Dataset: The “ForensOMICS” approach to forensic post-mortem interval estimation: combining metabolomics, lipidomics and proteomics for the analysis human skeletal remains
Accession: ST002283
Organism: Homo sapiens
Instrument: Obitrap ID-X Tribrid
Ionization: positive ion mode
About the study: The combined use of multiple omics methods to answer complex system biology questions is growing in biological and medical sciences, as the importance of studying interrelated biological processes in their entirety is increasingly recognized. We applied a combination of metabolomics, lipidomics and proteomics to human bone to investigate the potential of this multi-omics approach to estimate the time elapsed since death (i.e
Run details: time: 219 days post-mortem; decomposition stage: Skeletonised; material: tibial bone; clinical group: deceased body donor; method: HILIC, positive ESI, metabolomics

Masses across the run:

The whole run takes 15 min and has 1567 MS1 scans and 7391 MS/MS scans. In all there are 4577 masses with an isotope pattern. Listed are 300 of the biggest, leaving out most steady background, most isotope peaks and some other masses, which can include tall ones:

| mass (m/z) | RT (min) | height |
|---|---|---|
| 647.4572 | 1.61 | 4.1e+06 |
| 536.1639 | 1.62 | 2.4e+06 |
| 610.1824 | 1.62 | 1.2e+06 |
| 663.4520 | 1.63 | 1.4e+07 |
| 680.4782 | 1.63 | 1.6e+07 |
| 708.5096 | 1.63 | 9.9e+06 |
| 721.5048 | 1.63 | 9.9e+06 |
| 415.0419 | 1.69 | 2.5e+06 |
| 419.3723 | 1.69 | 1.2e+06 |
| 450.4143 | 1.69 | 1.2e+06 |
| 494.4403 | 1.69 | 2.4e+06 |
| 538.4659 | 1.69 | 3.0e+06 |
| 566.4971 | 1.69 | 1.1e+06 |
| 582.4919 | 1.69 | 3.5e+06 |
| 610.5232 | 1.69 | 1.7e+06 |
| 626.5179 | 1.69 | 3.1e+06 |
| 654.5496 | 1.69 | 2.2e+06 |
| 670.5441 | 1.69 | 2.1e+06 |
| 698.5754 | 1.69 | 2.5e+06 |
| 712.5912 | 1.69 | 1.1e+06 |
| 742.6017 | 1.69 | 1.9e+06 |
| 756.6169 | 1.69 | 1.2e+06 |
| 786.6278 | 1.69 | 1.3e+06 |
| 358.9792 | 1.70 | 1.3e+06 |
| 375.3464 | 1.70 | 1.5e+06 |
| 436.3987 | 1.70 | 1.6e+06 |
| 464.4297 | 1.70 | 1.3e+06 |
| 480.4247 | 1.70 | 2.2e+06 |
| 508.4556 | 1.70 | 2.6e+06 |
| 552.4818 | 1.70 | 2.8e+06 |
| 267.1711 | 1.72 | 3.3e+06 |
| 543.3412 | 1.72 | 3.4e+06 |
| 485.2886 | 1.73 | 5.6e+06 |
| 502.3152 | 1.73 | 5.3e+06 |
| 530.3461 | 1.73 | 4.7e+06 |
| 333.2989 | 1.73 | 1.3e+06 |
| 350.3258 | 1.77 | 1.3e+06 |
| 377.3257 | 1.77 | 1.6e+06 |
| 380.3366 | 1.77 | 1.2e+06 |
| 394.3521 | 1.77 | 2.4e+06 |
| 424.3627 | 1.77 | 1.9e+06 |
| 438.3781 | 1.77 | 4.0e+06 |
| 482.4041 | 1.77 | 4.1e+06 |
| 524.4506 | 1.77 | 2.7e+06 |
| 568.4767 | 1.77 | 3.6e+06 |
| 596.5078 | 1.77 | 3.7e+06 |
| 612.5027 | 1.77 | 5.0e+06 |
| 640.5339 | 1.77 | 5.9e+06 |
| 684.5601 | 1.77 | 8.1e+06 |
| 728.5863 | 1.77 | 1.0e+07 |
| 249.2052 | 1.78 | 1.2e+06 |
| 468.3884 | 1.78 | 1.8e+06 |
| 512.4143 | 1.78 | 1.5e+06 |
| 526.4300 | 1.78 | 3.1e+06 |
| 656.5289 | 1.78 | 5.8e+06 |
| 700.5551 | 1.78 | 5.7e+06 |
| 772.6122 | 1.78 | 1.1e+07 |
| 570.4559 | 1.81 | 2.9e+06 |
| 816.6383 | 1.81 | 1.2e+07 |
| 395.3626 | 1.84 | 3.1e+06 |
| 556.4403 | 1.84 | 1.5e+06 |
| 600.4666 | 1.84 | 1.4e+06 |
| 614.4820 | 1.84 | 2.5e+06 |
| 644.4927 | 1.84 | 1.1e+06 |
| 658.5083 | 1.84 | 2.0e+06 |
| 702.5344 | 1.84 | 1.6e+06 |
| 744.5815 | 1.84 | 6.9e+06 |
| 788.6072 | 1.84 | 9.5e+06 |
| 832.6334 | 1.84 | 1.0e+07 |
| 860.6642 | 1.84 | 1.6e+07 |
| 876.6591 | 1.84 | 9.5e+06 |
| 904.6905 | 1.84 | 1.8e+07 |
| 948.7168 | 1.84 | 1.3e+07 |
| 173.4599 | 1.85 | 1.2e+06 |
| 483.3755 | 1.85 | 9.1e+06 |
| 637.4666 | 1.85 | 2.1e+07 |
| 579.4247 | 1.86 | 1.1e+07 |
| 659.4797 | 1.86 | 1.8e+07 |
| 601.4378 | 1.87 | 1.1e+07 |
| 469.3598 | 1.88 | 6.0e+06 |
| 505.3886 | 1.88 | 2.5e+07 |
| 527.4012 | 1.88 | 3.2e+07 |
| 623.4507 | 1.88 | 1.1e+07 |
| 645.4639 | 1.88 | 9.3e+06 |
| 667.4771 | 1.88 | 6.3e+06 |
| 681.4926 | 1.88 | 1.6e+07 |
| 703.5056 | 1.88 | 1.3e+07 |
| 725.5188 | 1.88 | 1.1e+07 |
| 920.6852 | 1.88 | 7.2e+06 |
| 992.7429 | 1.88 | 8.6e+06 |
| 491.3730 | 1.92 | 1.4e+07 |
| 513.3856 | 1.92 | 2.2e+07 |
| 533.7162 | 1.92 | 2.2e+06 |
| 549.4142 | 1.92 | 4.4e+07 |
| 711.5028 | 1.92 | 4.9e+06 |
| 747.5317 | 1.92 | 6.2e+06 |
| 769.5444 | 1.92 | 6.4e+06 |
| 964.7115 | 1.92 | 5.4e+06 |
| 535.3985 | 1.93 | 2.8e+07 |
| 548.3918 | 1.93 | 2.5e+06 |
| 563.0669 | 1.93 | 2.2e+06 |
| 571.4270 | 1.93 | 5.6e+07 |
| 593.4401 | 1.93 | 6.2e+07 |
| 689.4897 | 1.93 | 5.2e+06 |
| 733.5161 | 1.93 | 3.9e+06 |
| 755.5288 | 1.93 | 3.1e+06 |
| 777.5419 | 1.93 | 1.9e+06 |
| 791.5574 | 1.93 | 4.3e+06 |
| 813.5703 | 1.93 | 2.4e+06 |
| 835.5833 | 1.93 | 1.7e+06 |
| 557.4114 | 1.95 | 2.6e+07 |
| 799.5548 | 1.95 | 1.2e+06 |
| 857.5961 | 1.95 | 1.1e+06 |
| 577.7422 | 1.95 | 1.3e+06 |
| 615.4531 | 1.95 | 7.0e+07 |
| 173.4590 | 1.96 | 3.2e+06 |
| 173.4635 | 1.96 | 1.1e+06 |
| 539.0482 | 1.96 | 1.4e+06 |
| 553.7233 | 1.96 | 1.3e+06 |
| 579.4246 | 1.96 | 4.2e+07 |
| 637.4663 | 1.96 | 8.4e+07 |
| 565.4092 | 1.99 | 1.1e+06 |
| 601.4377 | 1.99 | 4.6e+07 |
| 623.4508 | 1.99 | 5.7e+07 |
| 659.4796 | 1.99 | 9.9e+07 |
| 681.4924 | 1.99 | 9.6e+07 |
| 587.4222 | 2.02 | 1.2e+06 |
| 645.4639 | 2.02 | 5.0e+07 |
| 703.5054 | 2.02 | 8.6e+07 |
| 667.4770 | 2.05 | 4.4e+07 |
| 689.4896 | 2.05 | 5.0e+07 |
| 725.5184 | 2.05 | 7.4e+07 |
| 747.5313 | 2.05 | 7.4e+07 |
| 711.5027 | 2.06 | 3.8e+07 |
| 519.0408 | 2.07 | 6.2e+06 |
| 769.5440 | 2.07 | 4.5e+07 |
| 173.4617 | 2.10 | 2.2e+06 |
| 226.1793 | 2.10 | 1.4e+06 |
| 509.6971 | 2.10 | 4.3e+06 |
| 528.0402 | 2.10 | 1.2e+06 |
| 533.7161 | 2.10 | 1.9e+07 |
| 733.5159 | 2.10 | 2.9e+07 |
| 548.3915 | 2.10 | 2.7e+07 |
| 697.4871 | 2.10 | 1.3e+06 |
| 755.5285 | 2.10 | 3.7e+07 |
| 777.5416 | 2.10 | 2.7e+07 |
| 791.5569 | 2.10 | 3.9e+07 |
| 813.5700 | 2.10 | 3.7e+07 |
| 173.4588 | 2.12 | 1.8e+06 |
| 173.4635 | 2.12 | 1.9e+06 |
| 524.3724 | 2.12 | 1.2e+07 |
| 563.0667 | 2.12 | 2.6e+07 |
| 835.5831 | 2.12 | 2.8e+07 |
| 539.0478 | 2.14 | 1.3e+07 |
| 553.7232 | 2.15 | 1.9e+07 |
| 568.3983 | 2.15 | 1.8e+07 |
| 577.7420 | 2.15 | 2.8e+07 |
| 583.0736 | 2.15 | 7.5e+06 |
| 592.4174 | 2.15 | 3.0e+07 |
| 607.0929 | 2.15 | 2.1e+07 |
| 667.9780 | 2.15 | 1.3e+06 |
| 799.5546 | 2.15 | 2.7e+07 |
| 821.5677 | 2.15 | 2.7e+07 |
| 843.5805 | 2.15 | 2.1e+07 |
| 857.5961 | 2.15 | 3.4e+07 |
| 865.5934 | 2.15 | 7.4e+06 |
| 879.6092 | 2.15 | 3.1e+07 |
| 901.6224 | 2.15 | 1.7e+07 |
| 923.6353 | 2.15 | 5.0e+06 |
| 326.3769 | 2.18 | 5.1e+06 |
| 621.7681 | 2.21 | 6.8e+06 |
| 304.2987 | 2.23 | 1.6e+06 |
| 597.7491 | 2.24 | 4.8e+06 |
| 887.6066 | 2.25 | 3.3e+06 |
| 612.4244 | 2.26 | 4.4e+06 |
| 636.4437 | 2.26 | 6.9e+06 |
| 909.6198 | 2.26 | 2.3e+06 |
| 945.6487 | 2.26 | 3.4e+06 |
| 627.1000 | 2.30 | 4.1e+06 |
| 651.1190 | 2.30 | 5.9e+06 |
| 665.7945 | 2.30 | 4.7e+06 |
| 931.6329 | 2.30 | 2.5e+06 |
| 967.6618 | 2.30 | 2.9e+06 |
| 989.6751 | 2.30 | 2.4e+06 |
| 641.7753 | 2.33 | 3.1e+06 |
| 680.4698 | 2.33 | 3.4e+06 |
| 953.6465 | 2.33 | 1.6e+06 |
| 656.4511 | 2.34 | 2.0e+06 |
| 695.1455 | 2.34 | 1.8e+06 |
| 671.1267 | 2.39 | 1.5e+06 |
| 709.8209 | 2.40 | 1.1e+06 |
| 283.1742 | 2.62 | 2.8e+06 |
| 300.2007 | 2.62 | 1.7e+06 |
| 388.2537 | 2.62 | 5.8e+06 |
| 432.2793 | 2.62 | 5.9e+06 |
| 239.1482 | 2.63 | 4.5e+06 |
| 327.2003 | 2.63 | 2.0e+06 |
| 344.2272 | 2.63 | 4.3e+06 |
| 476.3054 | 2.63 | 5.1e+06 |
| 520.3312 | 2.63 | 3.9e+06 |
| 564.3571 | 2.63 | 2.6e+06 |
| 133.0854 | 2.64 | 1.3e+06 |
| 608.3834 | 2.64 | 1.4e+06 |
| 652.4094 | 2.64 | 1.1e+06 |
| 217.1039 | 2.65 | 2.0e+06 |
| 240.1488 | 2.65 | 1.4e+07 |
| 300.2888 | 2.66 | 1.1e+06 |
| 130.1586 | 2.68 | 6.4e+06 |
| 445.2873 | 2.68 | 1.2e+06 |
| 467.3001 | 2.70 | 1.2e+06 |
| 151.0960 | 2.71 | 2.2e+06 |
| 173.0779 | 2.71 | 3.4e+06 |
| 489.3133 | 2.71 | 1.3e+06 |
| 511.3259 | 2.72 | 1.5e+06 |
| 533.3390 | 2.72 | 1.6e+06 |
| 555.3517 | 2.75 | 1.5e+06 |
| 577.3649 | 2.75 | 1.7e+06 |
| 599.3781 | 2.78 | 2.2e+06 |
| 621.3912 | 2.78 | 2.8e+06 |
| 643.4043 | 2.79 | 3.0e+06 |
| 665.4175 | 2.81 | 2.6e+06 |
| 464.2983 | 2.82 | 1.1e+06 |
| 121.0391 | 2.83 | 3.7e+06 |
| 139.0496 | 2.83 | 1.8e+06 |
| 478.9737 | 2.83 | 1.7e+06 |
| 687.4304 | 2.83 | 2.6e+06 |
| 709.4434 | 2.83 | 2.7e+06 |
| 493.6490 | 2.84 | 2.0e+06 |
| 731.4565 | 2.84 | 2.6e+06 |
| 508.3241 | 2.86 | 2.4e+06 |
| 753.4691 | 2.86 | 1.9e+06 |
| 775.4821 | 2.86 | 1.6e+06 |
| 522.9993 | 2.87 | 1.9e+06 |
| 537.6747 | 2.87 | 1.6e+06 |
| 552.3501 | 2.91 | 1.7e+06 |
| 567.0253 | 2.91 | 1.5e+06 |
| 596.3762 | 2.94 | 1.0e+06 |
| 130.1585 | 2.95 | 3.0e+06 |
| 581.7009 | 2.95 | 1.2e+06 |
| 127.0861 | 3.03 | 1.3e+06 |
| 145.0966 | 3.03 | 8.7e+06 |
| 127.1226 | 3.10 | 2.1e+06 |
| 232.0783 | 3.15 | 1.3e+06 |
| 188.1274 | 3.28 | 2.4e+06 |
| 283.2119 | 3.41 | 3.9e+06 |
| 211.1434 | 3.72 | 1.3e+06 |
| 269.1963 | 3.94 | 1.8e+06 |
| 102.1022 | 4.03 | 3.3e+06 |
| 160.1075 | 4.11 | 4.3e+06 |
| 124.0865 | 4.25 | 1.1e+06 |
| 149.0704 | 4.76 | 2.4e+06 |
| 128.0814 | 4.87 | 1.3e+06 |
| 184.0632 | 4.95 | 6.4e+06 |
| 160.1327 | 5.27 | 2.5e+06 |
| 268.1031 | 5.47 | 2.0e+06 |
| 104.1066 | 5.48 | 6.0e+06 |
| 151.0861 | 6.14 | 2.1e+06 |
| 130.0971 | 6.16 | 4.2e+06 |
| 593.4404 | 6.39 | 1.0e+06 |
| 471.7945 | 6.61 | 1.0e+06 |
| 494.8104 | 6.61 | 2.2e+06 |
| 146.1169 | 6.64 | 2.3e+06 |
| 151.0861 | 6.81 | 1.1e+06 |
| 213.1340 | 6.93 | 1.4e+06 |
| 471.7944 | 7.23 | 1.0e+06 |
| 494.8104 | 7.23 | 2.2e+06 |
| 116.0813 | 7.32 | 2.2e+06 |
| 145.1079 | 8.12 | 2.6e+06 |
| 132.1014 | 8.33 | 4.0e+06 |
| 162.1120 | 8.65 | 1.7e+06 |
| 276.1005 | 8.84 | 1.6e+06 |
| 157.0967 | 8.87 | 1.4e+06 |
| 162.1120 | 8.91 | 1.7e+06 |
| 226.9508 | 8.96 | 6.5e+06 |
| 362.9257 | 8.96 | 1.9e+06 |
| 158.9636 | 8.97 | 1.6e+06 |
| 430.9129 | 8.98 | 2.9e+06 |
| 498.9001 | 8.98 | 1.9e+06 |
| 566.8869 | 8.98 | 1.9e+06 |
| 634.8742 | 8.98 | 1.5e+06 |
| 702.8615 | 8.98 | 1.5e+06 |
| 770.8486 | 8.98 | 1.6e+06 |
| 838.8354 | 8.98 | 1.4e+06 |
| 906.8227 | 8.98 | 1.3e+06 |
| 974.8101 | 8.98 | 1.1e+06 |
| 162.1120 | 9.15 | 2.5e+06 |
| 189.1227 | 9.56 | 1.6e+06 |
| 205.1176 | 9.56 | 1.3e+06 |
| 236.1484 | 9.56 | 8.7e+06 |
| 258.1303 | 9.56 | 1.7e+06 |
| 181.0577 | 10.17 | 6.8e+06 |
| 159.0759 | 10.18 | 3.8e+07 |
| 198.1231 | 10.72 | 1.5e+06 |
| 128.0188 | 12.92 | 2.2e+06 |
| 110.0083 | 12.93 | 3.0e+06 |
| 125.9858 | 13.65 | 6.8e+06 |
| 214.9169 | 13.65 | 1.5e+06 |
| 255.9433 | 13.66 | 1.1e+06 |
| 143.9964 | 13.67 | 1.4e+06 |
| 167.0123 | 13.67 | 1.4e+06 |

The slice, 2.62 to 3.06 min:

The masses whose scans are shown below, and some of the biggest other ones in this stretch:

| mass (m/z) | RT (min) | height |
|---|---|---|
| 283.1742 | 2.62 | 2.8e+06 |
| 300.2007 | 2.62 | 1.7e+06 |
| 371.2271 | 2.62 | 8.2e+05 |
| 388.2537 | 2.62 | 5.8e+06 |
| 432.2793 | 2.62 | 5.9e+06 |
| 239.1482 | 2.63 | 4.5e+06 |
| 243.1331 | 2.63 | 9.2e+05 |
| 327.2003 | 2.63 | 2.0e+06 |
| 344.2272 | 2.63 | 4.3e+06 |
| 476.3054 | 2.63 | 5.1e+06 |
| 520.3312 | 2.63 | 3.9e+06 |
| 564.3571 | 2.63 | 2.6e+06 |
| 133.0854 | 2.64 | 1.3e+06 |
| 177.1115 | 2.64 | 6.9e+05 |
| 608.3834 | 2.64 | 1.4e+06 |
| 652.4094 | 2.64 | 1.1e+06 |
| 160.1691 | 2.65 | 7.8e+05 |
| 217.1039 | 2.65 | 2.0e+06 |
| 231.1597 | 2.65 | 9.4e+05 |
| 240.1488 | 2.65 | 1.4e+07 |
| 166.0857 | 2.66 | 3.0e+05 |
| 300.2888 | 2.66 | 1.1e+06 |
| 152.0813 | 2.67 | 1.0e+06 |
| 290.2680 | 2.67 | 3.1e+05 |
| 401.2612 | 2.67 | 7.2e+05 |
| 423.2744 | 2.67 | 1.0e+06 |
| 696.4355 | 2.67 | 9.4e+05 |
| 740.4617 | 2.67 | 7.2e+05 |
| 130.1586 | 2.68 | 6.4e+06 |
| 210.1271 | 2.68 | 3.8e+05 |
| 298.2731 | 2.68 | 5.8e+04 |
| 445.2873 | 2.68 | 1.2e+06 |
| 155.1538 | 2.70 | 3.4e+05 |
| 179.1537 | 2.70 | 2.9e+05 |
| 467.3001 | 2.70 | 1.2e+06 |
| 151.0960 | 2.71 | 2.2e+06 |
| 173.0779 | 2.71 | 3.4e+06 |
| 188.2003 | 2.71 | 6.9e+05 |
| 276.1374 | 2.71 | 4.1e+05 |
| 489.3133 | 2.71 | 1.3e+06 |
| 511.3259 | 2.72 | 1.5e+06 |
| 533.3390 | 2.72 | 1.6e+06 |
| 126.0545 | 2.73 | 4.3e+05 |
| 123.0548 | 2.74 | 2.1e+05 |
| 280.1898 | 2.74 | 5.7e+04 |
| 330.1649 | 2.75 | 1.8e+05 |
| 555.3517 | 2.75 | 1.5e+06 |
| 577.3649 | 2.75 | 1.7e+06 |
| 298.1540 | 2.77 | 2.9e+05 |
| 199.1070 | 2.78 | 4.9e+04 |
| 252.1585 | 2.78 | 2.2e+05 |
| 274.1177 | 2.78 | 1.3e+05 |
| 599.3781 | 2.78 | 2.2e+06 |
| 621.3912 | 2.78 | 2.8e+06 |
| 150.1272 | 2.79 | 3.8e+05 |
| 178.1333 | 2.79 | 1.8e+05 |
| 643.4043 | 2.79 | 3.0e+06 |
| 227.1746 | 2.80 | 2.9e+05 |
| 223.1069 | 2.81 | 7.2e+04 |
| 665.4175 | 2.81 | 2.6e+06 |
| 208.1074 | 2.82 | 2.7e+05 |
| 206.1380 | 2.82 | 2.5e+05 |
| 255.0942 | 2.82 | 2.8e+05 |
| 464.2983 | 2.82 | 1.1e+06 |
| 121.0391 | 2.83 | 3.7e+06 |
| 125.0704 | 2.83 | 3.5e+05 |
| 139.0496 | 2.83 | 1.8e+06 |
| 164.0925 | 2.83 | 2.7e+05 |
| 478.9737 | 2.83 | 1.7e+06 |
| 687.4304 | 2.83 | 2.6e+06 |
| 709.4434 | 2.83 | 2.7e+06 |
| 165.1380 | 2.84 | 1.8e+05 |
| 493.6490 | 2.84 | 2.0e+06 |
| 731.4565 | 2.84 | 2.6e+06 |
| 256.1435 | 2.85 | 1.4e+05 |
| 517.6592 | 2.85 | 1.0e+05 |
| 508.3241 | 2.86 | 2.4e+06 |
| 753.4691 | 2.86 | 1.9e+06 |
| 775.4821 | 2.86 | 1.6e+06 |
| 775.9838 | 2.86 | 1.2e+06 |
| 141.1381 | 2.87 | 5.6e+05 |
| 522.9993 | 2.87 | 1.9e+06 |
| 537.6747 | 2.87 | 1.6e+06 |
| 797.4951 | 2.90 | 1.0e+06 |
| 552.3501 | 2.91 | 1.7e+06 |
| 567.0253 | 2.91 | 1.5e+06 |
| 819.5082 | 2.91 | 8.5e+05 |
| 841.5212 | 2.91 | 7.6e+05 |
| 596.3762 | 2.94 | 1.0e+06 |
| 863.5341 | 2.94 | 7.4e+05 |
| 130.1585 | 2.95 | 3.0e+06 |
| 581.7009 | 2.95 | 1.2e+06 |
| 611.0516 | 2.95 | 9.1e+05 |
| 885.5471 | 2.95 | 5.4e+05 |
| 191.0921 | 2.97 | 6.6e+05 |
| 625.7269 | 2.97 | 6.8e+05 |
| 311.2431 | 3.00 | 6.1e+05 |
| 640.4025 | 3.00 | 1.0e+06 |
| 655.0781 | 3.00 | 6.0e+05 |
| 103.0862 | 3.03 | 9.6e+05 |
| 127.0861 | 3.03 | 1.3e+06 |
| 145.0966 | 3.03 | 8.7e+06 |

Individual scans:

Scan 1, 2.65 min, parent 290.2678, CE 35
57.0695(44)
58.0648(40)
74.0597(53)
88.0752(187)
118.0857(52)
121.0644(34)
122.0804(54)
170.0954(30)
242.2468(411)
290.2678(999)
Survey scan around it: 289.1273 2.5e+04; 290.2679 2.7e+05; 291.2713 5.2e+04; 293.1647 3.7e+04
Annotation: Composition C16H36NO3+; not identified further. Confidence 0.99.
Peak formulas, by exact mass: 57.0695 C4H9+ | 58.0648 C3H8N+ | 74.0597 C3H8NO+ | 88.0752 C4H10NO+ | 118.0857 C5H12NO2+ | 122.0804 C4H12NO3+ | 242.2468 C15H32NO+ loss of CH4O2 | 290.2678 precursor

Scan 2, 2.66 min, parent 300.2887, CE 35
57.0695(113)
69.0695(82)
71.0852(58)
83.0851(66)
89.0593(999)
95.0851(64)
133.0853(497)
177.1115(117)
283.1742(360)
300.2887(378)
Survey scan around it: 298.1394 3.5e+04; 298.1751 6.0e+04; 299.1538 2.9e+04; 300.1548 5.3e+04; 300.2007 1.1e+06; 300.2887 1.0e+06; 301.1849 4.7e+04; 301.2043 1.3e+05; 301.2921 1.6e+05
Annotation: Composition C18H38NO2+; not identified further. Confidence 1.00.
Peak formulas, by exact mass: 57.0695 C4H9+ | 69.0695 C5H9+ | 71.0852 C5H11+ | 83.0851 C6H11+ | 95.0851 C7H11+ | 300.2887 precursor

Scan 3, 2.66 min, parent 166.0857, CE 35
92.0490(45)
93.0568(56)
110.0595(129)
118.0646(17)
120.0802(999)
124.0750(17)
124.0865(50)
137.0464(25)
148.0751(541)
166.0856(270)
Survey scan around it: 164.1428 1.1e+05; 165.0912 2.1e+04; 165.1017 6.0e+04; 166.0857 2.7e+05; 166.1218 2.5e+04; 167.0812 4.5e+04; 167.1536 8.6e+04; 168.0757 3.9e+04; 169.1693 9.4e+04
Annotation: Likely formula C9H11NO2 ([M+H]+, ion C9H12NO2+). Confidence 0.98. Likely class: Pyridines and derivatives.
Peak formulas, by exact mass: 92.0490 C6H6N+ loss of C3H6O2 | 110.0595 C6H8NO+ loss of C3H4O | 120.0802 C8H10N+ loss of CH2O2 | 148.0751 C9H10NO+ loss of H2O | 166.0856 precursor
Possible structures for C9H11NO2 [M+H]+ (probability): 2-pyridin-2-ylbutanoic acid, CCC(C(=O)O)c1ccccn1 0.23 | other 0.77

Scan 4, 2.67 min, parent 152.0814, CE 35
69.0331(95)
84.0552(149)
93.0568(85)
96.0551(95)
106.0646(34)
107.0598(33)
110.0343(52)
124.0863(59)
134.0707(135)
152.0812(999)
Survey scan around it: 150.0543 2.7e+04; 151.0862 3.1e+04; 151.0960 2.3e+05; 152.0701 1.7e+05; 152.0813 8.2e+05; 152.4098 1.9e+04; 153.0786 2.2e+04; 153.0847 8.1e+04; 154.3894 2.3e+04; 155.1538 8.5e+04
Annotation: Likely formula C7H9N3O ([M+H]+, ion C7H10N3O+). Confidence 0.89.
Peak formulas, by exact mass: 69.0331 C4H5O+ loss of C3H5N3 | 84.0552 C3H6N3+ loss of C4H4O | 93.0568 C6H7N+• | 96.0551 C4H6N3+ loss of C3H4O | 107.0598 C6H7N2+ loss of CH3NO | 110.0343 C4H4N3O+ loss of C3H6 | 124.0863 C6H10N3+ loss of CO | 134.0707 C7H8N3+ loss of H2O | 152.0812 precursor

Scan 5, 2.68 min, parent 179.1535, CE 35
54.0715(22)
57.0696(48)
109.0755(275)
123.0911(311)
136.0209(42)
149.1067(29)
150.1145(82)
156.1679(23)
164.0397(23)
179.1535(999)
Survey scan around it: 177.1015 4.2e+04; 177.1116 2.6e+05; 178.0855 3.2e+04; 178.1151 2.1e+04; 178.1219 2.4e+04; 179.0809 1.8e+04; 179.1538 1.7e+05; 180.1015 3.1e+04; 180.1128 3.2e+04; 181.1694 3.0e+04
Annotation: Composition C11H19N2+; not identified further. Confidence 0.99.
Peak formulas, by exact mass: 57.0696 C4H9+ | 109.0755 C6H9N2+ loss of C5H10 | 123.0911 C7H11N2+ loss of C4H8 | 149.1067 C9H13N2+ loss of C2H6 | 150.1145 C9H14N2+• | 179.1535 precursor

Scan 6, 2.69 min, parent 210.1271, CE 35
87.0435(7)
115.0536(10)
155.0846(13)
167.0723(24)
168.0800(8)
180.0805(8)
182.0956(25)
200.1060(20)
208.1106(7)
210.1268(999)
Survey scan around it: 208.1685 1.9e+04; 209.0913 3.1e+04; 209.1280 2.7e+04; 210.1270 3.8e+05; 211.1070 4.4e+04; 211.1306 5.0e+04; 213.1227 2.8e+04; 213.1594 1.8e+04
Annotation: Composition C15H16N+; not identified further. Confidence 0.98.
Peak formulas, by exact mass: 115.0536 C9H7+ loss of C6H9N | 155.0846 C12H11+ loss of C3H5N | 167.0723 C12H9N+• | 168.0800 C12H10N+ loss of C3H6 | 180.0805 C13H10N+ loss of C2H6 | 182.0956 C13H12N+ loss of C2H4 | 210.1268 precursor

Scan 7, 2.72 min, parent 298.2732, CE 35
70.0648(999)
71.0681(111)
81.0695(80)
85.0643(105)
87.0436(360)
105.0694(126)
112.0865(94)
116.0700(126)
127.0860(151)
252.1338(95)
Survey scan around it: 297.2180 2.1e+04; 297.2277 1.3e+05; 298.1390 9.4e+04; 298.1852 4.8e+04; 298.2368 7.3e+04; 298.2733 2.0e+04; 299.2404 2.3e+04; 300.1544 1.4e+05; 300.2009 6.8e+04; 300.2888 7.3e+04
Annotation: Composition C18H36NO2+; not identified further. Confidence 0.99.
Peak formulas, by exact mass: 70.0648 C4H8N+ | 81.0695 C6H9+ | 85.0643 C5H9O+ | 87.0436 C4H7O2+ | 105.0694 C8H9+ | 116.0700 C5H10NO2+
Possible structures for C18H35NO2 [M+H]+ (probability): CCCCCCCCCCCCCN1CCCC1C(=O)O 0.11 | CCCCCCCCCCCCCOC(=O)C1CCCN1 (in silico) 0.04 | other 0.85

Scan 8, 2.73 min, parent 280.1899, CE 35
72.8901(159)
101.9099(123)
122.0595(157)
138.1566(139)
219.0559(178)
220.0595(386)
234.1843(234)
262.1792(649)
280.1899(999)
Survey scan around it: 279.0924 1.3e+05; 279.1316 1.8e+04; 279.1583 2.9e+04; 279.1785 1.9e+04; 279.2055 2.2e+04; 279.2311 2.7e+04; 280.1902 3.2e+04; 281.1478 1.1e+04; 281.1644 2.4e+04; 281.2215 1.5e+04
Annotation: Composition C16H26NO3+; not identified further. Confidence 0.94.
Peak formulas, by exact mass: 122.0595 C7H8NO+ | 234.1843 C15H24NO+ loss of CH2O2 | 262.1792 C16H24NO2+ loss of H2O | 280.1899 precursor
Possible structures for C16H25NO3 [M+H]+ (probability): CC(C)C1C2C(=O)OC1C1(O)N(C)CC3CCC2C31C 0.13 | CC1CC2CC34C(O)CCCN3CCCC2(O)C(=O)C14 0.03 | other 0.84

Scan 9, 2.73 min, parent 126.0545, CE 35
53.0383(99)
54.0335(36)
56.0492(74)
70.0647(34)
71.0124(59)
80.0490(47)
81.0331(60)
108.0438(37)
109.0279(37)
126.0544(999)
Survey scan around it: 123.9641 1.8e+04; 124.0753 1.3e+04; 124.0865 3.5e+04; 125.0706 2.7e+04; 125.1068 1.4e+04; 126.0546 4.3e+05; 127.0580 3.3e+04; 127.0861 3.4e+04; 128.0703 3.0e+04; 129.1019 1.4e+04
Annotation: Composition C6H8NO2+; not identified further. Confidence 1.00.
Peak formulas, by exact mass: 53.0383 C4H5+ loss of C2H3NO2 | 54.0335 C3H4N+ loss of C3H4O2 | 56.0492 C3H6N+ loss of C3H2O2 | 70.0647 C4H8N+ loss of C2O2 | 71.0124 C3H3O2+ loss of C3H5N | 80.0490 C5H6N+ loss of CH2O2 | 81.0331 C5H5O+ loss of CH3NO | 108.0438 C6H6NO+ loss of H2O | 109.0279 C6H5O2+ loss of NH3 | 126.0544 precursor

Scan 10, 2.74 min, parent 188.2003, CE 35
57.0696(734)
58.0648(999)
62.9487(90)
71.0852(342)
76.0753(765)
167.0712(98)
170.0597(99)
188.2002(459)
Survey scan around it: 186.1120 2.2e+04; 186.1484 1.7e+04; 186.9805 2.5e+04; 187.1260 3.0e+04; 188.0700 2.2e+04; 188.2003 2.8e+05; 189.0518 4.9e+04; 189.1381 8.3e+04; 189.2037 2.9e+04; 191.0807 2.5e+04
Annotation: Likely formula C11H25NO ([M+H]+, ion C11H26NO+). Confidence 1.00. Likely class: Organonitrogen compounds.
Peak formulas, by exact mass: 57.0696 C4H9+ | 58.0648 C3H8N+ | 71.0852 C5H11+ | 76.0753 C3H10NO+ | 188.2002 precursor

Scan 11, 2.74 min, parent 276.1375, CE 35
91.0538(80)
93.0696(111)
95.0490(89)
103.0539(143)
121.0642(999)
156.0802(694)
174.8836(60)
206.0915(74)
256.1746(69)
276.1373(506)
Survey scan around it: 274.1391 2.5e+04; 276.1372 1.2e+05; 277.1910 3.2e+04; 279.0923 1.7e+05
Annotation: Likely formula C19H18NO ([M]+, ion C19H18NO+). Confidence 0.93. Likely class: Pyridines and derivatives.
Peak formulas, by exact mass: 91.0538 C7H7+ | 93.0696 C7H9+ | 95.0490 C6H7O+ | 103.0539 C8H7+ | 121.0642 C8H9O+ | 156.0802 C11H10N+ | 276.1373 precursor

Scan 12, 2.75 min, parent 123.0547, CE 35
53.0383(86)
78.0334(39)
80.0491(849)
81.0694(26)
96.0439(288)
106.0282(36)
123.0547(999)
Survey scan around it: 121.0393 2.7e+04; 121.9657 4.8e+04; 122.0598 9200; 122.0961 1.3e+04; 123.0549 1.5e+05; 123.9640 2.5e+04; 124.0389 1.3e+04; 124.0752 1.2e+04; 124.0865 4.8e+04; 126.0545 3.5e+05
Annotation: [M+H]+ of Nicotinamide (C6H6N2O); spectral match. NC(=O)c1cccnc1. (Pyridines and derivatives).
Peak formulas, by exact mass: 53.0383 C4H5+ loss of C2H2N2O | 78.0334 C5H4N+ loss of CH3NO | 80.0491 C5H6N+ loss of HNCO | 96.0439 C5H6NO+ loss of HCN | 106.0282 C6H4NO+ loss of NH3 | 123.0547 precursor

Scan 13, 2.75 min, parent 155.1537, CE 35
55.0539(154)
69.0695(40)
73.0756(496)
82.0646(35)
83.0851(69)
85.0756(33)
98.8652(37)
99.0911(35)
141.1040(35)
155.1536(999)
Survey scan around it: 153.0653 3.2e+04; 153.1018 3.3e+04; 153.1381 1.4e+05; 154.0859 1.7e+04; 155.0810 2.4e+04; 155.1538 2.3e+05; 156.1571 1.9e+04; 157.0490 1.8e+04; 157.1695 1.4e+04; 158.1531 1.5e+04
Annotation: Likely formula C9H18N2 ([M+H]+, ion C9H19N2+). Confidence 0.84. Likely class: Organonitrogen compounds.
Peak formulas, by exact mass: 55.0539 C4H7+ | 69.0695 C5H9+ loss of C4H10N2 | 73.0756 C3H9N2+ loss of C6H10 | 82.0646 C5H8N+ loss of C4H11N | 83.0851 C6H11+ loss of C3H8N2 | 85.0756 C4H9N2+ loss of C5H10 | 99.0911 C5H11N2+ loss of C4H8 | 155.1536 precursor
Possible structures for C9H18N2 [M+H]+ (probability): N'-cyclohexyl-N,N-dimethylmethanimidamide, CN(C)C=NC1CCCCC1 0.06 | N'-cyclohexylpropanimidamide, CCC(N)=NC1CCCCC1 0.04 | N-cyclohexyl-N,N'-dimethylmethanimidamide, CN=CN(C)C1CCCCC1 0.03 | other 0.87

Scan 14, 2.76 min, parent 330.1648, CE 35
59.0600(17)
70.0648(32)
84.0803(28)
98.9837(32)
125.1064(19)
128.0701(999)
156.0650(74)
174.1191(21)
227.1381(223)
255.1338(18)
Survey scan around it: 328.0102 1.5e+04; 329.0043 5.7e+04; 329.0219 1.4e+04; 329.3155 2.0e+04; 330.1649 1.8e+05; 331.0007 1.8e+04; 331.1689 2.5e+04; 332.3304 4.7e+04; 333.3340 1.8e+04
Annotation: Likely formula C14H23N3O6 ([M+H]+, ion C14H24N3O6+). Confidence 0.96.
Peak formulas, by exact mass: 128.0701 C6H10NO2+ | 156.0650 C7H10NO3+ | 227.1381 C11H19N2O3+

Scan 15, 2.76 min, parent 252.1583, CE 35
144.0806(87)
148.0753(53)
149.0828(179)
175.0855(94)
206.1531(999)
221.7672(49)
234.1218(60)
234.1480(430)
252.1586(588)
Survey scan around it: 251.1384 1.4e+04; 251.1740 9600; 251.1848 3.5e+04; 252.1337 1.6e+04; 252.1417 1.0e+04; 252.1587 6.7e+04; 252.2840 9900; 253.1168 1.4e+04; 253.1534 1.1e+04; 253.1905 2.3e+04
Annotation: Likely formula C14H21NO3 ([M+H]+, ion C14H22NO3+). Confidence 0.91.
Peak formulas, by exact mass: 148.0753 C9H10NO+ | 149.0828 C9H11NO+• | 206.1531 C13H20NO+ loss of CH2O2 | 234.1480 C14H20NO2+ loss of H2O | 252.1586 precursor
Possible structures for C14H21NO3 [M+H]+ (probability): CC(C)CC(NCCc1ccc(O)cc1)C(=O)O 0.10 | 8-(5-hydroxy-6-methyl-2-pyridinyl)octanoic acid, Cc1nc(CCCCCCCC(=O)O)ccc1O 0.06 | 2-[(2-hydroxy-2-phenylethyl)amino]-4-methylpentanoic acid, CC(C)CC(NCC(O)c1ccccc1)C(=O)O 0.05 | other 0.79

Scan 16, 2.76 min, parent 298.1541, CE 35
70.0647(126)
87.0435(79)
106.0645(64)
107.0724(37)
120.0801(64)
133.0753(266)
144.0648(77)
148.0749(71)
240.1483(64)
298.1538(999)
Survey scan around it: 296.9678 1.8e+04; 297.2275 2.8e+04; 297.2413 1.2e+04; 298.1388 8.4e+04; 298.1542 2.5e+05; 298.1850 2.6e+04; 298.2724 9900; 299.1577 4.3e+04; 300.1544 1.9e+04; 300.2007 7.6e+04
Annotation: Likely formula C17H19N3O2 ([M+H]+, ion C17H20N3O2+). Confidence 0.91.
Peak formulas, by exact mass: 70.0647 C4H8N+ | 87.0435 C4H7O2+ | 106.0645 C7H8N+ | 107.0724 C7H9N+• | 120.0801 C8H10N+ | 133.0753 C8H9N2+ | 148.0749 C9H10NO+ | 240.1483 C15H18N3+ loss of C2H2O2 | 298.1538 precursor

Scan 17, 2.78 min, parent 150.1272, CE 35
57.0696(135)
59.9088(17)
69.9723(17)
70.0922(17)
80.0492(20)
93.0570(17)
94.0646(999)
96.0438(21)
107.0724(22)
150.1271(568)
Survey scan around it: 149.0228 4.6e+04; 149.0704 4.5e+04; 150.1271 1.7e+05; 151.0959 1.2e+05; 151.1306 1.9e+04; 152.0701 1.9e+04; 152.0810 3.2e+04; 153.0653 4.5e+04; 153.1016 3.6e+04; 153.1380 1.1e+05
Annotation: Composition C10H16N+; not identified further. Possibly formed in the source. Confidence 0.99.
Peak formulas, by exact mass: 57.0696 C4H9+ loss of C6H7N | 94.0646 C6H8N+ loss of C4H8 | 150.1271 precursor

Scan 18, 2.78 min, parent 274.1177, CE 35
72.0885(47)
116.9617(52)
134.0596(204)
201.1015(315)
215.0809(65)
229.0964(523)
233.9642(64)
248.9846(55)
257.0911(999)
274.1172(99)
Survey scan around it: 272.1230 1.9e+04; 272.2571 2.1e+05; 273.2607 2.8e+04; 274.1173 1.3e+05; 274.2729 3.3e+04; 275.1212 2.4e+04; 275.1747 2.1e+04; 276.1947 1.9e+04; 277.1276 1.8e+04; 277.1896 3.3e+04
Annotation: Tentatively NCc1ccc2c(c1)CN(C1CCC(=O)NC1=O)C2=O (C14H15N3O3, [M+H]+). Confidence 0.52. Likely class: Carboxylic acids and derivatives.
Peak formulas, by exact mass: 134.0596 C8H8NO+ | 201.1015 C12H13N2O+ loss of C2H3NO2 | 215.0809 C12H11N2O2+ loss of C2H5NO | 229.0964 C13H13N2O2+ loss of CH3NO | 257.0911 C14H13N2O3+ loss of NH3 | 274.1172 precursor
Possible structures for C14H15N3O3 [M+H]+ (probability): NCc1ccc2c(c1)CN(C1CCC(=O)NC1=O)C2=O 0.52 | NC(=O)CN1C(=O)C2CCCN2C(=O)c2ccccc21 0.17 | other 0.31

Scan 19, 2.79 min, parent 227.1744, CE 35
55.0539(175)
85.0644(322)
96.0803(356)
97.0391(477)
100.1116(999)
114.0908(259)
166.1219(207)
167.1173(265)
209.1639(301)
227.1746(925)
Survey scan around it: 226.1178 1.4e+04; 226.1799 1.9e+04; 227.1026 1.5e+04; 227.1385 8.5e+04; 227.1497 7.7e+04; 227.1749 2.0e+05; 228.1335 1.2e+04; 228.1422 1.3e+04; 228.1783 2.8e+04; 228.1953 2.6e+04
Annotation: Ion formula probably C12H23N2O2+. Confidence 0.87.
Peak formulas, by exact mass: 55.0539 C4H7+ | 85.0644 C5H9O+ | 96.0803 C6H10N+ | 97.0391 C4H5N2O+ | 100.1116 C6H14N+ | 114.0908 C6H12NO+ | 166.1219 C10H16NO+ loss of C2H7NO | 167.1173 C9H15N2O+ loss of C3H8O | 209.1639 C12H21N2O+ loss of H2O | 227.1746 precursor

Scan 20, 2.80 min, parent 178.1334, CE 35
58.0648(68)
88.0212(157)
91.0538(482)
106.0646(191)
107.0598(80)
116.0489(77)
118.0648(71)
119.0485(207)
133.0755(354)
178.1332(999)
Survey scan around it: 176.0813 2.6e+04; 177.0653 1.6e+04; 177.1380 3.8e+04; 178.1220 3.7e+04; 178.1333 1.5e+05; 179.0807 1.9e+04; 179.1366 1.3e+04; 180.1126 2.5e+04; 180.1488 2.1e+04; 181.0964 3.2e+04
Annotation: [M+H]+ of C10H15N3; a weak lead is Bethanidine, CN=C(NC)NCc1ccccc1 or something close to it. Confidence 0.55.
Peak formulas, by exact mass: 58.0648 C3H8N+ | 91.0538 C7H7+ loss of C3H9N3 | 106.0646 C7H8N+ loss of C3H8N2 | 107.0598 C6H7N2+ loss of C4H9N | 118.0648 C8H8N+ loss of C2H8N2 | 133.0755 C8H9N2+ loss of C2H7N | 178.1332 precursor
Possible structures for C10H15N3 [M+H]+ (probability): Bethanidine, CN=C(NC)NCc1ccccc1 0.39 | other 0.61

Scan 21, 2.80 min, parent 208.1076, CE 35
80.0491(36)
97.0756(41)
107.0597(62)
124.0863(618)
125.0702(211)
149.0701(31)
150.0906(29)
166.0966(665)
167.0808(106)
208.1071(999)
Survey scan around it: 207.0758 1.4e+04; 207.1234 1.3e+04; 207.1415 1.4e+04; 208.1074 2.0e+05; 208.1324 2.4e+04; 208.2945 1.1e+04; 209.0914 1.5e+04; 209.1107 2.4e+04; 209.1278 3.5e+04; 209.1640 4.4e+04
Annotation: Composition C10H14N3O2+; not identified further. Confidence 0.99.
Peak formulas, by exact mass: 80.0491 C5H6N+ | 97.0756 C5H9N2+ | 107.0597 C6H7N2+ | 124.0863 C6H10N3+ loss of C4H4O2 | 125.0702 C6H9N2O+ loss of C4H5NO | 149.0701 C8H9N2O+ loss of C2H5NO | 150.0906 C9H12NO+ loss of CH2N2O | 166.0966 C8H12N3O+ loss of C2H2O | 167.0808 C8H11N2O2+ loss of C2H3N | 208.1071 precursor

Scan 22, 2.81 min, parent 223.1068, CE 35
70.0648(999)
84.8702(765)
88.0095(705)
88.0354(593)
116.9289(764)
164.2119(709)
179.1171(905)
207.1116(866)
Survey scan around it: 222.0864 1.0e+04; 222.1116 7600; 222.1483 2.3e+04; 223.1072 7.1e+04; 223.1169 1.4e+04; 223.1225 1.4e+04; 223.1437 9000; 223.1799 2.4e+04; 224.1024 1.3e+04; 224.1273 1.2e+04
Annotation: Ion formula probably C11H15N2O3+. Some main peaks are unassigned, so the spectrum may be mixed.

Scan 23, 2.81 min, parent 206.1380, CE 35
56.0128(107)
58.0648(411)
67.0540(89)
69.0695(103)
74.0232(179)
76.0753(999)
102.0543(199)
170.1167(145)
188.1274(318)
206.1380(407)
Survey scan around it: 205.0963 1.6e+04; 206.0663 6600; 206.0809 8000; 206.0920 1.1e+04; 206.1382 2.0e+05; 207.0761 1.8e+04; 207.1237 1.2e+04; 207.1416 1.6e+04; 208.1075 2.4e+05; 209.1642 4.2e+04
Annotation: Neutral formula C9H19NO4 ([M+H]+); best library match Dexpanthenol, SMILES CC(C)(CO)C(O)C(=O)NCCCO. Compound class: Lipids and lipid-like molecules / Fatty Acyls.
Peak formulas, by exact mass: 56.0128 C2H2NO+ | 58.0648 C3H8N+ | 67.0540 C5H7+ | 69.0695 C5H9+ | 74.0232 C2H4NO2+ | 76.0753 C3H10NO+ | 102.0543 C4H8NO2+ from *C(=O)NCCCO | 170.1167 C9H16NO2+ loss of 2 H2O | 188.1274 C9H18NO3+ loss of H2O | 206.1380 precursor

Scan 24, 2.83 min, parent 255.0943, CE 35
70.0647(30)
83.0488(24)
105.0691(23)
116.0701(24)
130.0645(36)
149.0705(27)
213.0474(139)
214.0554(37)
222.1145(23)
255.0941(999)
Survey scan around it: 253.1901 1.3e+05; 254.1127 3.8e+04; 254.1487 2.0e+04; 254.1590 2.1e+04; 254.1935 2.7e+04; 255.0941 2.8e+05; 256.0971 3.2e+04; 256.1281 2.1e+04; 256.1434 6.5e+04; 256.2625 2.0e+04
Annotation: Neutral losses: C3H6 to 213.0474. Candidate ion formulas, none certain: C15H15N2S+, score 0.89. If right, neutral C15H14N2S, [M+H]+. Assuming C15H15N2S+: assigned product ions: 213.0474 C12H9N2S+, 130.0645 C9H8N+, 105.0691 C8H9+, 70.0647 C4H8N+.

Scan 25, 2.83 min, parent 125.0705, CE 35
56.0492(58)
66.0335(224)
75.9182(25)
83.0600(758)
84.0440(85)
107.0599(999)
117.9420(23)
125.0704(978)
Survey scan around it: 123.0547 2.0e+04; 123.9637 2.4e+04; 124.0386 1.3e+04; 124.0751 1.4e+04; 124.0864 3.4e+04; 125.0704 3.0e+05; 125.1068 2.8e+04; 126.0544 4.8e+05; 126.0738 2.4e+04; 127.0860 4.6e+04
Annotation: Comes out with scan 21, whose fragments include this mass, so it may be a piece formed before the scan. From this scan alone: Composition C6H9N2O+; not identified further. This scan alone may not settle the call. Confidence 0.97.
Peak formulas, by exact mass: 56.0492 C3H6N+ loss of C3H3NO | 66.0335 C4H4N+ loss of C2H5NO | 83.0600 C4H7N2+ loss of C2H2O | 84.0440 C4H6NO+ loss of C2H3N | 107.0599 C6H7N2+ loss of H2O | 125.0704 precursor

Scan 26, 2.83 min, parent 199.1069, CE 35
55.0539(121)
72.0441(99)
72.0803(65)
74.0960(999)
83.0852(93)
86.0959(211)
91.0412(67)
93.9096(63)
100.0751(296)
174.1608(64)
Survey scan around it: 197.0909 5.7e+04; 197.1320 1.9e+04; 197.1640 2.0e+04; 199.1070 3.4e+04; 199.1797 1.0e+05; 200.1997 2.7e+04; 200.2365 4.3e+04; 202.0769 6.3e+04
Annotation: Likely formula C9H14N2O3 ([M+H]+, ion C9H15N2O3+). Confidence 0.75. The spectrum may be mixed.
Peak formulas, by exact mass: 55.0539 C4H7+ | 72.0441 C3H6NO+ | 72.0803 C4H10N+ | 74.0960 C4H12N+ | 83.0852 C6H11+ | 86.0959 C5H12N+ | 100.0751 C5H10NO+ loss of C4H5NO2

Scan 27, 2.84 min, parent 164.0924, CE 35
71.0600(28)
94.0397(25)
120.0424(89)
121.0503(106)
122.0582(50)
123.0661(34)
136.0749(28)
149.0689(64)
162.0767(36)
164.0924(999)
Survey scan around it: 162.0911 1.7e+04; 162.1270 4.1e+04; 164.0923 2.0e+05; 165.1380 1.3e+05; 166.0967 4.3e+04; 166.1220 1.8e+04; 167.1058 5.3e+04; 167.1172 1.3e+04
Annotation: C7H9N5, seen as [M+H]+. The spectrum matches 6-dimethylaminopurine, CN(C)c1ncnc2nc[nH]c12 (MSI level 2). (Organoheterocyclic compounds > Imidazopyrimidines).
Peak formulas, by exact mass: 71.0600 C3H7N2+ loss of C4H3N3 | 94.0397 C4H4N3+ loss of C3H6N2 | 120.0424 C5H4N4+• | 121.0503 C5H5N4+ loss of C2H5N | 122.0582 C5H6N4+• | 123.0661 C5H7N4+ loss of C2H3N | 149.0689 C6H7N5+• | 164.0924 precursor

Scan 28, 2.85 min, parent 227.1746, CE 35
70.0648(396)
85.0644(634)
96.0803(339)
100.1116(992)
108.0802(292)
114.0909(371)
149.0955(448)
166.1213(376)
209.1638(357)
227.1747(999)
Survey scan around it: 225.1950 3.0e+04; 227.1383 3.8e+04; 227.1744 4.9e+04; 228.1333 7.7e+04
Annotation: Ion formula probably C12H23N2O2+. Confidence 0.90.
Peak formulas, by exact mass: 70.0648 C4H8N+ | 85.0644 C5H9O+ | 96.0803 C6H10N+ | 100.1116 C6H14N+ | 108.0802 C7H10N+ | 114.0909 C6H12NO+ | 149.0955 C10H13O+ | 166.1213 C10H16NO+ loss of C2H7NO | 209.1638 C12H21N2O+ loss of H2O | 227.1747 precursor

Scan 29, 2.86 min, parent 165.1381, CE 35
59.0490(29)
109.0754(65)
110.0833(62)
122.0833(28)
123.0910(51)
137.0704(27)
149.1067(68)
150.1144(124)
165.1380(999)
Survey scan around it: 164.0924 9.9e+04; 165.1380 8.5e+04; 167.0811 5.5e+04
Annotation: Composition C10H17N2+; not identified further. Confidence 0.99.
Peak formulas, by exact mass: 109.0754 C6H9N2+ loss of C4H8 | 122.0833 C7H10N2+• | 123.0910 C7H11N2+ loss of C3H6 | 149.1067 C9H13N2+ loss of CH4 | 150.1144 C9H14N2+• | 165.1380 precursor

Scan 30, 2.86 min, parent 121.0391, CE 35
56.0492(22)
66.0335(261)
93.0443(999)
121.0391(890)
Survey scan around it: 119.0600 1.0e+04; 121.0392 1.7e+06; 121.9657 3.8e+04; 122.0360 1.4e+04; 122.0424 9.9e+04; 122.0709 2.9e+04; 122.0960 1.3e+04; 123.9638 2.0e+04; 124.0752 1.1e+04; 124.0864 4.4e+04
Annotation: Composition C6H5N2O+; not identified further. Confidence 1.00.
Peak formulas, by exact mass: 66.0335 C4H4N+ loss of C2HNO | 93.0443 C5H5N2+ loss of CO | 121.0391 precursor

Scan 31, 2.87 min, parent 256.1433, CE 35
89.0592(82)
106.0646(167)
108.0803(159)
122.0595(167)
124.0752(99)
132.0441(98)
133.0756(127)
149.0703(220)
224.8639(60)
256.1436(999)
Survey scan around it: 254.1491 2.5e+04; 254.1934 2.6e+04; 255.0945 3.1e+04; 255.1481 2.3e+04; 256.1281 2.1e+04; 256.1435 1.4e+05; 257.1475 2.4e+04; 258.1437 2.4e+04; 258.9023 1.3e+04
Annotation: Ion formula probably C15H18N3O+. Confidence 0.81.
Peak formulas, by exact mass: 106.0646 C7H8N+ | 108.0803 C7H10N+ | 122.0595 C7H8NO+ | 124.0752 C7H10NO+ | 132.0441 C8H6NO+ | 133.0756 C8H9N2+ | 149.0703 C8H9N2O+ | 256.1436 precursor

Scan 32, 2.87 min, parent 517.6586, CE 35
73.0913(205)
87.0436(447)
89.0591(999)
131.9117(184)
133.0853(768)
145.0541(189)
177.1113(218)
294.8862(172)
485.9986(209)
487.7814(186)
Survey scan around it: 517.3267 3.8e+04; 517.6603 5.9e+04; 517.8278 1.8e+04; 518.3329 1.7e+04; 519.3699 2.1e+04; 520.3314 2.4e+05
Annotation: No confident match or formula.

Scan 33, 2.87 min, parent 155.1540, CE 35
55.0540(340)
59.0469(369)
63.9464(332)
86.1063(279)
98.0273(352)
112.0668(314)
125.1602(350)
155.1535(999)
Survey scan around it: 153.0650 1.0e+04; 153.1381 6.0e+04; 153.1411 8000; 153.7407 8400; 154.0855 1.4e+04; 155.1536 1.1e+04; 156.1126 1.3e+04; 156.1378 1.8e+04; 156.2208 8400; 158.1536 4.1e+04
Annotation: Ion formula probably C9H19N2+. This scan alone may not settle the call. Some main peaks are unassigned, so the spectrum may be mixed.

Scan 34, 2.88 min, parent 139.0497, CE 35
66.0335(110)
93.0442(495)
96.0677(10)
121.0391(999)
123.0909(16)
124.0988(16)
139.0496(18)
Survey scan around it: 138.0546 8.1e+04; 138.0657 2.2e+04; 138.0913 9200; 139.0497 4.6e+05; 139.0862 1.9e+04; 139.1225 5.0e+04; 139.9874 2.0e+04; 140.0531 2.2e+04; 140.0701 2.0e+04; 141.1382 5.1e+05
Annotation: Likely Urocanic acid, O=C(O)C=Cc1cnc[nH]1 or a close isomer (C6H6N2O2, [M+H]+). Confidence 0.73. Likely class: Azoles.
Peak formulas, by exact mass: 66.0335 C4H4N+ loss of C2H3NO2 | 93.0442 C5H5N2+ loss of CH2O2 | 121.0391 C6H5N2O+ loss of H2O | 139.0496 precursor
Possible structures for C6H6N2O2 [M+H]+ (probability): Urocanic acid, O=C(O)C=Cc1cnc[nH]1 0.39 | other 0.61

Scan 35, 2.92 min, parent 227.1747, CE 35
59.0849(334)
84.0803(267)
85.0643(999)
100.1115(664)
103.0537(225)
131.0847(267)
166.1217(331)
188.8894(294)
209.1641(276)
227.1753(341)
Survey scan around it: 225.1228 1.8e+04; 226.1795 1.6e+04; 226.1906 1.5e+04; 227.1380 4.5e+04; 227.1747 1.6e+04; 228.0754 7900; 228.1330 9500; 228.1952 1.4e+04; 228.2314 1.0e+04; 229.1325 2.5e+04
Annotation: Tentatively 1-cyclohexyl-3-(4-oxopentyl)urea, CC(=O)CCCNC(=O)NC1CCCCC1 (C12H22N2O2, [M+H]+). Confidence 0.52. The spectrum may be mixed.
Peak formulas, by exact mass: 59.0849 C4H11+ | 84.0803 C5H10N+ | 85.0643 C5H9O+ | 100.1115 C6H14N+ | 103.0537 C8H7+ | 131.0847 C10H11+ | 166.1217 C10H16NO+ loss of C2H7NO | 209.1641 C12H21N2O+ loss of H2O | 227.1753 precursor
Possible structures for C12H22N2O2 [M+H]+ (probability): 1-cyclohexyl-3-(4-oxopentyl)urea, CC(=O)CCCNC(=O)NC1CCCCC1 0.52 | other 0.48

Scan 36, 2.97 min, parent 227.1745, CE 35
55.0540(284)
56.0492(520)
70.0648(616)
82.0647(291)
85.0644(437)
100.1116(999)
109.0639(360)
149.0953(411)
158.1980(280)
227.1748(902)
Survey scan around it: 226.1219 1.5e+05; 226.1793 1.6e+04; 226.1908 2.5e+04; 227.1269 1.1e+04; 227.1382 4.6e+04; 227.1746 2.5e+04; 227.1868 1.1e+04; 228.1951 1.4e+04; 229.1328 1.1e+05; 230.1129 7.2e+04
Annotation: Ion formula probably C12H23N2O2+. Confidence 0.73. The spectrum may be mixed.
Peak formulas, by exact mass: 55.0540 C4H7+ | 56.0492 C3H6N+ | 70.0648 C4H8N+ | 82.0647 C5H8N+ | 85.0644 C5H9O+ | 100.1116 C6H14N+ | 109.0639 C7H9O+ | 149.0953 C10H13O+ | 227.1748 precursor

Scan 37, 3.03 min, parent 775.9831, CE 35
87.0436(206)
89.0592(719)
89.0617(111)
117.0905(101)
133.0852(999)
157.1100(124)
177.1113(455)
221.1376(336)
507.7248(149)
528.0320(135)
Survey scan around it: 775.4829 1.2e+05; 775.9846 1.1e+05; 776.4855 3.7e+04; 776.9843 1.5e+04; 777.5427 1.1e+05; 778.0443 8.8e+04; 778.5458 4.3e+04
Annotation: Unknown. The spectrum may be mixed.

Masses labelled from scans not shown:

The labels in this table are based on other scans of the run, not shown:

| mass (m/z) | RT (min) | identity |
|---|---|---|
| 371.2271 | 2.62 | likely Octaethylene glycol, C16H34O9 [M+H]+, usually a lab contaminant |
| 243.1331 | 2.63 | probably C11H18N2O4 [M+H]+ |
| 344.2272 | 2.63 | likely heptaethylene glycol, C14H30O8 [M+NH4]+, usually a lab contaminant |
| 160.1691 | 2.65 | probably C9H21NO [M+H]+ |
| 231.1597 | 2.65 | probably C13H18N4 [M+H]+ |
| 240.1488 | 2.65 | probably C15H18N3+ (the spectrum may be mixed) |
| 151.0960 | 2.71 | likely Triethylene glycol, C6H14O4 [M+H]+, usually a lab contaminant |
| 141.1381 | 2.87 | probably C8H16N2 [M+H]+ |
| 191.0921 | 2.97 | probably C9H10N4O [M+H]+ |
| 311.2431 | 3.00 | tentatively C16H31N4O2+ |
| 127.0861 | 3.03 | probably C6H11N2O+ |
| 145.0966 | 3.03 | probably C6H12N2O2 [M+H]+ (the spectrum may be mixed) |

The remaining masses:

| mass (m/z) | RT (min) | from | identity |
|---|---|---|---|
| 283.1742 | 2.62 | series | probably a PEG-type polymer or detergent, in a series with steps of C2H4O |
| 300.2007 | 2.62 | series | probably a PEG-type polymer or detergent, in a series with steps of C2H4O |
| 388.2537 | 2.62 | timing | probably [M+NH4]+ of the molecule that gives 371.2271 (likely Octaethylene glycol), usually a lab contaminant |
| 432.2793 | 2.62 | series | probably a PEG-type polymer or detergent, in a series with steps of C2H4O |
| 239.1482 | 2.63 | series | probably a PEG-type polymer or detergent, in a series with steps of C2H4O |
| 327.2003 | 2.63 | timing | probably [M+H]+ of the molecule that gives 344.2272 (likely heptaethylene glycol), usually a lab contaminant |
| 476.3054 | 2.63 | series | probably a PEG-type polymer or detergent, in a series with steps of C2H4O |
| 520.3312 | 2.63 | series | probably a PEG-type polymer or detergent, in a series with steps of C2H4O |
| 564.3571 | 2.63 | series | probably a PEG-type polymer or detergent, in a series with steps of C2H4O |
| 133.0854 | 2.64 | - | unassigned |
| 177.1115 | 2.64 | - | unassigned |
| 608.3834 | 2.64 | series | probably a PEG-type polymer or detergent, in a series with steps of C2H4O |
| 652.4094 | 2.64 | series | probably a PEG-type polymer or detergent, in a series with steps of C2H4O |
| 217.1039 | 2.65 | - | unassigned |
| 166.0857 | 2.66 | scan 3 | probably C9H11NO2 [M+H]+ |
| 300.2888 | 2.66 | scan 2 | C18H38NO2+ |
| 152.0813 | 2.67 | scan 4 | probably C7H9N3O [M+H]+ |
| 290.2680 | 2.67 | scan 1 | C16H36NO3+ |
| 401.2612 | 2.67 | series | probably a PEG-type polymer or detergent, in a series with steps of C2H4O |
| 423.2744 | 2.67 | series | probably a PEG-type polymer or detergent, in a series with steps of C2H4O |
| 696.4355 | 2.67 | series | probably a PEG-type polymer or detergent, in a series with steps of C2H4O |
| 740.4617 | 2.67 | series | probably a PEG-type polymer or detergent, in a series with steps of C2H4O |
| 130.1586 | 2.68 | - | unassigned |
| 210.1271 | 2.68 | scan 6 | C15H16N+ |
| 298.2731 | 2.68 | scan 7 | C18H36NO2+ |
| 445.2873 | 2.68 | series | probably a PEG-type polymer or detergent, in a series with steps of C2H4O |
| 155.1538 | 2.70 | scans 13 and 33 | probably C9H18N2 [M+H]+ |
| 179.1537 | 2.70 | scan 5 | C11H19N2+ |
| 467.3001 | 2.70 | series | probably a PEG-type polymer or detergent, in a series with steps of C2H4O |
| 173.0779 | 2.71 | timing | probably [M+Na]+ of the molecule that gives 151.0960 (likely Triethylene glycol), usually a lab contaminant |
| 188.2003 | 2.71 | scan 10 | probably C11H25NO [M+H]+ |
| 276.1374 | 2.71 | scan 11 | probably C19H18NO [M]+ |
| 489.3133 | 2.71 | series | probably a PEG-type polymer or detergent, in a series with steps of C2H4O |
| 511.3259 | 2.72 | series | probably a PEG-type polymer or detergent, in a series with steps of C2H4O |
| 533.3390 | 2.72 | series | probably a PEG-type polymer or detergent, in a series with steps of C2H4O |
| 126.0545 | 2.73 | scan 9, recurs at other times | C6H8NO2+ (perhaps background, or a peak's tail) |
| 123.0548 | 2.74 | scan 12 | putatively Nicotinamide, C6H6N2O [M+H]+ |
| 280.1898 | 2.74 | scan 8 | C16H26NO3+ |
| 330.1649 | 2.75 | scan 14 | probably C14H23N3O6 [M+H]+ |
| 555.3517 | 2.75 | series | probably a PEG-type polymer or detergent, in a series with steps of C2H4O |
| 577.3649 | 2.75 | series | probably a PEG-type polymer or detergent, in a series with steps of C2H4O |
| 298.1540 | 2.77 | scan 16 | probably C17H19N3O2 [M+H]+ |
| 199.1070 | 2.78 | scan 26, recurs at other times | probably C9H14N2O3 [M+H]+ (the spectrum may be mixed) (perhaps background, or a peak's tail) |
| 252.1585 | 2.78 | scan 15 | probably C14H21NO3 [M+H]+ |
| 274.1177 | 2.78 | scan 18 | tentatively NCc1ccc2c(c1)CN(C1CCC(=O)NC1=O)C2=O, C14H15N3O3 [M+H]+ |
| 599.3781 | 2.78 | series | probably a PEG-type polymer or detergent, in a series with steps of C2H4O |
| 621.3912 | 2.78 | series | probably a PEG-type polymer or detergent, in a series with steps of C2H4O |
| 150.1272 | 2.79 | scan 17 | C10H16N+ |
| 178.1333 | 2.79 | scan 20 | tentatively Bethanidine or an isomer, C10H15N3 [M+H]+ |
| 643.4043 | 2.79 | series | probably a PEG-type polymer or detergent, in a series with steps of C2H4O |
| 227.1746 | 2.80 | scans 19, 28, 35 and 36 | tentatively 1-cyclohexyl-3-(4-oxopentyl)urea, C12H22N2O2 [M+H]+ (the spectrum may be mixed) |
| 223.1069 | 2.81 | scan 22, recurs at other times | tentatively C11H15N2O3+ (the spectrum may be mixed) (perhaps background, or a peak's tail) |
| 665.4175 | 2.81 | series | probably a PEG-type polymer or detergent, in a series with steps of C2H4O |
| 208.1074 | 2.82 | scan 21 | C10H14N3O2+ |
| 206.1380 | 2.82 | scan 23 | putatively Dexpanthenol, C9H19NO4 [M+H]+ |
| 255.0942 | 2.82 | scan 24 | unassigned |
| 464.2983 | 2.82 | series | probably a PEG-type polymer or detergent, in a series with steps of C2H4O |
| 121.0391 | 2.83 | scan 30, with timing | probably [M+H-H2O]+ of the molecule that gives 139.0496 (likely Urocanic acid or an isomer) |
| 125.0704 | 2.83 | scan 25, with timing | C6H9N2O+, probably an in-source fragment of the molecule that gives 208.1074 (C10H14N3O2+) |
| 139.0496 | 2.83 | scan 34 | likely Urocanic acid or an isomer, C6H6N2O2 [M+H]+ |
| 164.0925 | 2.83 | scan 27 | putatively 6-dimethylaminopurine, C7H9N5 [M+H]+ |
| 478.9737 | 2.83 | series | probably a PEG-type polymer or detergent, in a series with steps of C2H4O |
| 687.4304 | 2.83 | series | probably a PEG-type polymer or detergent, in a series with steps of C2H4O |
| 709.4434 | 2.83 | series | probably a PEG-type polymer or detergent, in a series with steps of C2H4O |
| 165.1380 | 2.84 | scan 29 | C10H17N2+ |
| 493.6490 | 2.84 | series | probably a PEG-type polymer or detergent, in a series with steps of C2H4O |
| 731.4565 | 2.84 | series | probably a PEG-type polymer or detergent, in a series with steps of C2H4O |
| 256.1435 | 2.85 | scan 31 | tentatively C15H18N3O+ |
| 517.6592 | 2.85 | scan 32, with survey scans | probably an isotope peak of 517.3241 |
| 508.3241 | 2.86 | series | probably a PEG-type polymer or detergent, in a series with steps of C2H4O |
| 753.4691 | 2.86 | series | probably a PEG-type polymer or detergent, in a series with steps of C2H4O |
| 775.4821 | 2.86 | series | probably a PEG-type polymer or detergent, in a series with steps of C2H4O |
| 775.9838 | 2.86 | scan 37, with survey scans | probably an isotope peak of 775.4821 |
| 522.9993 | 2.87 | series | probably a PEG-type polymer or detergent, in a series with steps of C2H4O |
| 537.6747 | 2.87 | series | probably a PEG-type polymer or detergent, in a series with steps of C2H4O |
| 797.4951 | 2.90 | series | probably a PEG-type polymer or detergent, in a series with steps of C2H4O |
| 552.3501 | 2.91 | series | probably a PEG-type polymer or detergent, in a series with steps of C2H4O |
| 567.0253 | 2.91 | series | probably a PEG-type polymer or detergent, in a series with steps of C2H4O |
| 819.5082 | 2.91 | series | probably a PEG-type polymer or detergent, in a series with steps of C2H4O |
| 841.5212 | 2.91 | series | probably a PEG-type polymer or detergent, in a series with steps of C2H4O |
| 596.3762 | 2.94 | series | probably a PEG-type polymer or detergent, in a series with steps of C2H4O |
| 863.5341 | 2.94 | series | probably a PEG-type polymer or detergent, in a series with steps of C2H4O |
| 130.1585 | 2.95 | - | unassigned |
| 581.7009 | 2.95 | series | probably a PEG-type polymer or detergent, in a series with steps of C2H4O |
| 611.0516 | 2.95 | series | probably a PEG-type polymer or detergent, in a series with steps of C2H4O |
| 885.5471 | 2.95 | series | probably a PEG-type polymer or detergent, in a series with steps of C2H4O |
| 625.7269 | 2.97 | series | probably a PEG-type polymer or detergent, in a series with steps of C2H4O |
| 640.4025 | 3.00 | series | probably a PEG-type polymer or detergent, in a series with steps of C2H4O |
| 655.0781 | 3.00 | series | probably a PEG-type polymer or detergent, in a series with steps of C2H4O |
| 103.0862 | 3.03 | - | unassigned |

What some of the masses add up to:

- At 2.62 min, 2 masses probably come from one molecule, likely Octaethylene glycol (C16H34O9), usually a lab contaminant: 371.2271 [M+H]+ and 388.2537 [M+NH4]+.
- At 2.63 min, 2 masses probably come from one molecule, likely heptaethylene glycol (C14H30O8), usually a lab contaminant: 344.2272 [M+NH4]+ and 327.2003 [M+H]+.
- At 2.71 min, 2 masses probably come from one molecule, likely Triethylene glycol (C6H14O4), usually a lab contaminant: 151.0960 [M+H]+ and 173.0779 [M+Na]+.
- At 2.83 min, 2 masses probably come from one molecule, likely Urocanic acid or an isomer (C6H6N2O2): 139.0496 [M+H]+ and 121.0391 [M+H-H2O]+.